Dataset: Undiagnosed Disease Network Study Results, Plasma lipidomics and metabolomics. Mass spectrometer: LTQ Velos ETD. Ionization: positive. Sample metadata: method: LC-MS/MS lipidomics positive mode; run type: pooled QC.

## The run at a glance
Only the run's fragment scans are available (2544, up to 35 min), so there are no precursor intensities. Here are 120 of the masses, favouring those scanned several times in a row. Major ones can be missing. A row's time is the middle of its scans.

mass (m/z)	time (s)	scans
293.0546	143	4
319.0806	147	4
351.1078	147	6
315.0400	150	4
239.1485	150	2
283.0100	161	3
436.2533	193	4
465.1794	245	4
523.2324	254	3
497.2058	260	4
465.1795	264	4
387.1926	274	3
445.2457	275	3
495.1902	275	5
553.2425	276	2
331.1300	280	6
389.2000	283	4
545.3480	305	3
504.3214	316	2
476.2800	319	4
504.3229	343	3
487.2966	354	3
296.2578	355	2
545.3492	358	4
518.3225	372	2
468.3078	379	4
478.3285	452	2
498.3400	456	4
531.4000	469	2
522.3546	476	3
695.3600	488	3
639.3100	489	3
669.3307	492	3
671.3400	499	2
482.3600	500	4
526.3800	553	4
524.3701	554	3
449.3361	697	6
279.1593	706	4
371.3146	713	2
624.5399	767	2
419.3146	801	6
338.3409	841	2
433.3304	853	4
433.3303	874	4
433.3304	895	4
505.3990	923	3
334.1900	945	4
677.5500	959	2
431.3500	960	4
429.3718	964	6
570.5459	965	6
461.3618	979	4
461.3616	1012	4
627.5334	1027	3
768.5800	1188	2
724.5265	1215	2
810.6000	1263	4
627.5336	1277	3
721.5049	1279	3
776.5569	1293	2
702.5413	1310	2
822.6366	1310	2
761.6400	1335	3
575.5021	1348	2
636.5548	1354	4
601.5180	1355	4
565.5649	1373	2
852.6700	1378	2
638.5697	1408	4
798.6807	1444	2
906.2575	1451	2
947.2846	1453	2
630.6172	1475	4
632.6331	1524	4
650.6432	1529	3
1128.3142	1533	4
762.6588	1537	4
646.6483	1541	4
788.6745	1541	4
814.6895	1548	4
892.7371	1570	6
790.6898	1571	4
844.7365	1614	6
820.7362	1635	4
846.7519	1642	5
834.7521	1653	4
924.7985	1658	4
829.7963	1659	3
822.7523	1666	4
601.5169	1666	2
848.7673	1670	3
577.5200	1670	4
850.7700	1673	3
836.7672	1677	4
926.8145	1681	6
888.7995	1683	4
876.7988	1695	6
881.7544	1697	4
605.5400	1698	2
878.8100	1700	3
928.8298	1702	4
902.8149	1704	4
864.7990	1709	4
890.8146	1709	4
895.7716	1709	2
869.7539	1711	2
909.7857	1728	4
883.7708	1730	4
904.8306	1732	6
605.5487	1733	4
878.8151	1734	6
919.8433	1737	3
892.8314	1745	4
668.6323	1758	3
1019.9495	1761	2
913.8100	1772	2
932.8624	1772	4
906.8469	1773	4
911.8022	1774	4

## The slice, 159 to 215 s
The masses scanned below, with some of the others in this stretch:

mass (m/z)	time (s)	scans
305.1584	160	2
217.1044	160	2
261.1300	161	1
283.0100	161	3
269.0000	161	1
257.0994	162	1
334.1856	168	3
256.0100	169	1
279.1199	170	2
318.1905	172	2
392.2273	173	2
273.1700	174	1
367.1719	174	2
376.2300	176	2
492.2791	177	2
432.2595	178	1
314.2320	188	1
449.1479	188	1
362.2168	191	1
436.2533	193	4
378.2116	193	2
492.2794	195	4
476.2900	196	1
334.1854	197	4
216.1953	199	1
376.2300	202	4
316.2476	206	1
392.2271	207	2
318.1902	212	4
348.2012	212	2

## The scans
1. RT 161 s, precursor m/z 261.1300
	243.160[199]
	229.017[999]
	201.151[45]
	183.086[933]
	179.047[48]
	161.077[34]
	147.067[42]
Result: Ion formula C10H22NaO6+; adduct and structure open. Another ion of the same compound would help confirm this.

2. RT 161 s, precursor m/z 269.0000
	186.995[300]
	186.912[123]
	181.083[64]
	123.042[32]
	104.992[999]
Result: Tentative composition C10H7Cl2N4O+. This scan alone may not settle the call. Some main peaks are unassigned, so the spectrum may be mixed.

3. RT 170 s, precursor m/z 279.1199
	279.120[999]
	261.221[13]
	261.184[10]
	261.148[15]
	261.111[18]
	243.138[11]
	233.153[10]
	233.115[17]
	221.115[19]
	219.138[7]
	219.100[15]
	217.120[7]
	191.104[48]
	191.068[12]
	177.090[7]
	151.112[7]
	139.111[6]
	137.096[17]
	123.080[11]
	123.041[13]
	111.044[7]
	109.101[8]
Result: Tentative composition C13H20NaO5+. This scan alone may not settle the call. (p = 0.74).
Peak assignments: 279.120 C13H20NaO5+ precursor; 233.115 C12H18NaO3+; 221.115 C11H18NaO3+; 219.100 C13H15O3+; 217.120 C12H18NaO2+; 191.104 C10H16NaO2+; 191.068 C9H12NaO3+; 177.090 C11H13O2+; 151.112 C10H15O+; 139.111 C9H15O+; 137.096 C9H13O+; 123.080 C8H11O+; 123.041 C5H8NaO2+; 111.044 C6H7O2+; 109.101 C8H13+

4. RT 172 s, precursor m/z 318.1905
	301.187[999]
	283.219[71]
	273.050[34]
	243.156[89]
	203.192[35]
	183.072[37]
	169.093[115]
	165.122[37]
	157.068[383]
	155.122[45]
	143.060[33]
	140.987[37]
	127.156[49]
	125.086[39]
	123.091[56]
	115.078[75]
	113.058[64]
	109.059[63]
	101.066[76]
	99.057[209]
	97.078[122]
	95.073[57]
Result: Ion formula C15H28NO6+; adduct and structure open. This scan alone may not settle the call. (p = 0.97)

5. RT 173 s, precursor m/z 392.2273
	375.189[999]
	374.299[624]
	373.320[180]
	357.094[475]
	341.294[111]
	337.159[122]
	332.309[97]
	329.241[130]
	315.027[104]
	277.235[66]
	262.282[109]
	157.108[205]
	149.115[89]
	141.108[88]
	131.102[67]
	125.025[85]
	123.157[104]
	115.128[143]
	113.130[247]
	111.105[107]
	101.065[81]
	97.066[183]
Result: Tentative composition C18H34NO8+. Another ion of the same compound would help confirm this.

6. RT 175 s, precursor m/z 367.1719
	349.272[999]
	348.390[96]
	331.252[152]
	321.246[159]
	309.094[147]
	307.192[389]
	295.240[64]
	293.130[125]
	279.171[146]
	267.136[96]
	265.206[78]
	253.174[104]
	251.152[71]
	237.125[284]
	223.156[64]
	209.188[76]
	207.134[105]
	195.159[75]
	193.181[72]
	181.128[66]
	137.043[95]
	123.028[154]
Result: Tentative composition C17H28NaO7+. This scan alone may not settle the call. Some main peaks are unassigned, so the spectrum may be mixed.

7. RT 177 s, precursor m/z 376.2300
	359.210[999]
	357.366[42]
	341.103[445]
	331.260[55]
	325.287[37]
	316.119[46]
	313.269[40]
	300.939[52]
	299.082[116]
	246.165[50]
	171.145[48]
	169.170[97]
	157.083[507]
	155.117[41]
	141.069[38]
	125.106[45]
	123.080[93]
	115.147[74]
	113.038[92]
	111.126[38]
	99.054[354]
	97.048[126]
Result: By mass alone: 169.170 C10H21N2+, 113.038 C9H5+. No confident formula. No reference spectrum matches.

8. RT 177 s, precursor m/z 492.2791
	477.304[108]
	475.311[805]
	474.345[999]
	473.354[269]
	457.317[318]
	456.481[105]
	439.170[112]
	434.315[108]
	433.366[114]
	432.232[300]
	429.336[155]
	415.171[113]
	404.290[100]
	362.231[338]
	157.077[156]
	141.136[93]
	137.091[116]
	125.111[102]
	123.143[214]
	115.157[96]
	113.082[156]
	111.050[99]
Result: Ion formula C23H42NO10+; adduct and structure open. This scan alone may not settle the call.

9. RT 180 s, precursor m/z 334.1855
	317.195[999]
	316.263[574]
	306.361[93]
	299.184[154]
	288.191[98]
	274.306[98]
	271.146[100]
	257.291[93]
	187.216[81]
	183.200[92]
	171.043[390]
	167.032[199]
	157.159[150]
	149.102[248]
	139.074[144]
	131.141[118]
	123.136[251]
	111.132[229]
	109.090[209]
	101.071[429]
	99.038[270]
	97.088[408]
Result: Ion formula C15H28NO7+; adduct and structure open. This scan alone may not settle the call. Some main peaks are unassigned, so the spectrum may be mixed.

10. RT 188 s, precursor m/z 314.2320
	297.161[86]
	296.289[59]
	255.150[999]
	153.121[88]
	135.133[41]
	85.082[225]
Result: Tentative composition C17H32NO4+. This scan alone may not settle the call. Some main peaks are unassigned, so the spectrum may be mixed.

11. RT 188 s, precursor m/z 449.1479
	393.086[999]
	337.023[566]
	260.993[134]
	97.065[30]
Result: Precursor loses C4H8 to 393.086. Ranked ion formulas (unconfirmed): C20H25N4O6S+ 0.33. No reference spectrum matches.

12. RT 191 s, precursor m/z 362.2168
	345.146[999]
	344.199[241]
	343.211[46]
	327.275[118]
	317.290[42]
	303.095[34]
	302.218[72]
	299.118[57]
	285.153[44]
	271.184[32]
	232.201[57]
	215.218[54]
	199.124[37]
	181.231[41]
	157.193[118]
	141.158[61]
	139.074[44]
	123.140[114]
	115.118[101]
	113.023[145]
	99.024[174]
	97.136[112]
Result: Ion formula C17H32NO7+; adduct and structure open. This scan alone may not settle the call. Some main peaks are unassigned, so the spectrum may be mixed.

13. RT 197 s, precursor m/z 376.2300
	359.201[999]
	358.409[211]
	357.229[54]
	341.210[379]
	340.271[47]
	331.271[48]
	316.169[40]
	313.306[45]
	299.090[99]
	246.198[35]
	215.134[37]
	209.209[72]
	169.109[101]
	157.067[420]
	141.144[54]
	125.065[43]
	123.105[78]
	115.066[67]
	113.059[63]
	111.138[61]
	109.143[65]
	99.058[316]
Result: Tentative composition C18H34NO7+. This scan alone may not settle the call.

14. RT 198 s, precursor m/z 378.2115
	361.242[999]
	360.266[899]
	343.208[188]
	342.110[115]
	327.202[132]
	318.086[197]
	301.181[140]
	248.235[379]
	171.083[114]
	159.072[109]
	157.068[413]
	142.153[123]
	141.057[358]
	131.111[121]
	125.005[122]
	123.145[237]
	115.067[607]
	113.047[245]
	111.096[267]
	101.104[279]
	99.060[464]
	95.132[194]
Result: Tentative composition C17H32NO8+. This scan alone may not settle the call. Some main peaks are unassigned, so the spectrum may be mixed.

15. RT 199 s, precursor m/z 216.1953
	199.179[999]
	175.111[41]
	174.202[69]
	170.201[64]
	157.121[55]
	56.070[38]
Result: Tentative composition C12H26NO2+. This scan alone may not settle the call. Some main peaks are unassigned, so the spectrum may be mixed.

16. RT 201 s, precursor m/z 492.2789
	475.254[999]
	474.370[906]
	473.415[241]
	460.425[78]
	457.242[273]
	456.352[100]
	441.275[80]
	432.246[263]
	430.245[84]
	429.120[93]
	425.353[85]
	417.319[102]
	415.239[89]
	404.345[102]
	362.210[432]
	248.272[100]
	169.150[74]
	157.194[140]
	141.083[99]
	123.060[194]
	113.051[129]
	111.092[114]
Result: Ion formula C23H42NO10+; adduct and structure open. This scan alone may not settle the call.

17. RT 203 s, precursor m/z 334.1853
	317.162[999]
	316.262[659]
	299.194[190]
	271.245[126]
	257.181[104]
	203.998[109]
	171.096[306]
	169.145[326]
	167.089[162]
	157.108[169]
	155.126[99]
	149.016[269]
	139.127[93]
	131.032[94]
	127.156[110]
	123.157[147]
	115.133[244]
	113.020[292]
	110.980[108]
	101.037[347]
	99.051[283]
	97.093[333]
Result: Ion formula C15H28NO7+; adduct and structure open. This scan alone may not settle the call. Some main peaks are unassigned, so the spectrum may be mixed.

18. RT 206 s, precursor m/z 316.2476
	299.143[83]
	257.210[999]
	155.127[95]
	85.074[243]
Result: Tentative composition C17H34NO4+. This scan alone may not settle the call. (p = 0.80).
Peak assignments: 257.210 C15H29O3+

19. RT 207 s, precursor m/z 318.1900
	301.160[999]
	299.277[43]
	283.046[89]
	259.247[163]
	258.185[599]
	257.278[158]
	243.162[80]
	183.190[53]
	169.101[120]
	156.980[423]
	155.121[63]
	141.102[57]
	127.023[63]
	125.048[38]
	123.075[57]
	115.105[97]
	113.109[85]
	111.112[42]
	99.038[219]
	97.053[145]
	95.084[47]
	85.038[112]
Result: Ion formula C15H28NO6+; adduct and structure open. This scan alone may not settle the call.

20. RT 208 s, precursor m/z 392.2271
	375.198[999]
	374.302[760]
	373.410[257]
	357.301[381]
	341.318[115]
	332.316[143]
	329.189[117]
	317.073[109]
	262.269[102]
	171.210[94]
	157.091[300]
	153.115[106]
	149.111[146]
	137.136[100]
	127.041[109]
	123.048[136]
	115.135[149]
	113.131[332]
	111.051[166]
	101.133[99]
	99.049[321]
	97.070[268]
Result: By mass alone: 171.210 C12H27+, 101.133 C7H17+. No confident formula. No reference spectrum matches.

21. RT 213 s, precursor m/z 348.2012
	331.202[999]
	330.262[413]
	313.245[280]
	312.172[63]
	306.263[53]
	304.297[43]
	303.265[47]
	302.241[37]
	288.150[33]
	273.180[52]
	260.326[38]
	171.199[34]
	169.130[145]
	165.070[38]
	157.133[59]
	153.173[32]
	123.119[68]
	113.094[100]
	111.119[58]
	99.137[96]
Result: Ion formula C16H30NO7+; adduct and structure open. This scan alone may not settle the call.

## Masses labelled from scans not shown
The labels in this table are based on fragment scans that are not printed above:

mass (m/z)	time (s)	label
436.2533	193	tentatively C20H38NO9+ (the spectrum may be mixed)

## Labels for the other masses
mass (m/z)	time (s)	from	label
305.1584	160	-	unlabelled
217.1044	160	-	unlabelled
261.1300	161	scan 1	probably C10H22NaO6+
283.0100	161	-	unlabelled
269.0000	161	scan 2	tentatively C10H7Cl2N4O+ (the spectrum may be mixed)
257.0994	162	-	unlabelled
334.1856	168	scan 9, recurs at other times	probably C15H28NO7+ (the spectrum may be mixed) (perhaps background, or a peak's tail)
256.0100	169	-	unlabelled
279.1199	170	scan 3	tentatively C13H20NaO5+
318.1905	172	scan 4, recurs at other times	probably C15H28NO6+ (perhaps background, or a peak's tail)
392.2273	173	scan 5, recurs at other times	tentatively C18H34NO8+ (perhaps background, or a peak's tail)
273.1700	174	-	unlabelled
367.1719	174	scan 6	tentatively C17H28NaO7+ (the spectrum may be mixed)
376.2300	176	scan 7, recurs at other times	unlabelled (perhaps background, or a peak's tail)
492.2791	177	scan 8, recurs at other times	probably C23H42NO10+ (perhaps background, or a peak's tail)
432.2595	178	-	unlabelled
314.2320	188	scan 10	tentatively C17H32NO4+ (the spectrum may be mixed)
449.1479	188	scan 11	unlabelled
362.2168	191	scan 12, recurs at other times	probably C17H32NO7+ (the spectrum may be mixed) (perhaps background, or a peak's tail)
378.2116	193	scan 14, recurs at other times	tentatively C17H32NO8+ (the spectrum may be mixed) (perhaps background, or a peak's tail)
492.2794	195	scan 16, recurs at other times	probably C23H42NO10+ (perhaps background, or a peak's tail)
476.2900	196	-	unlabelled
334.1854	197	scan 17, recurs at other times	probably C15H28NO7+ (the spectrum may be mixed) (perhaps background, or a peak's tail)
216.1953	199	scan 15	tentatively C12H26NO2+ (the spectrum may be mixed)
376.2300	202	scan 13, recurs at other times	tentatively C18H34NO7+ (perhaps background, or a peak's tail)
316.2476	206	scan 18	tentatively C17H34NO4+
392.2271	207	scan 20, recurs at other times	unlabelled (perhaps background, or a peak's tail)
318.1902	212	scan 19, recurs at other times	probably C15H28NO6+ (perhaps background, or a peak's tail)
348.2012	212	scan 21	probably C16H30NO7+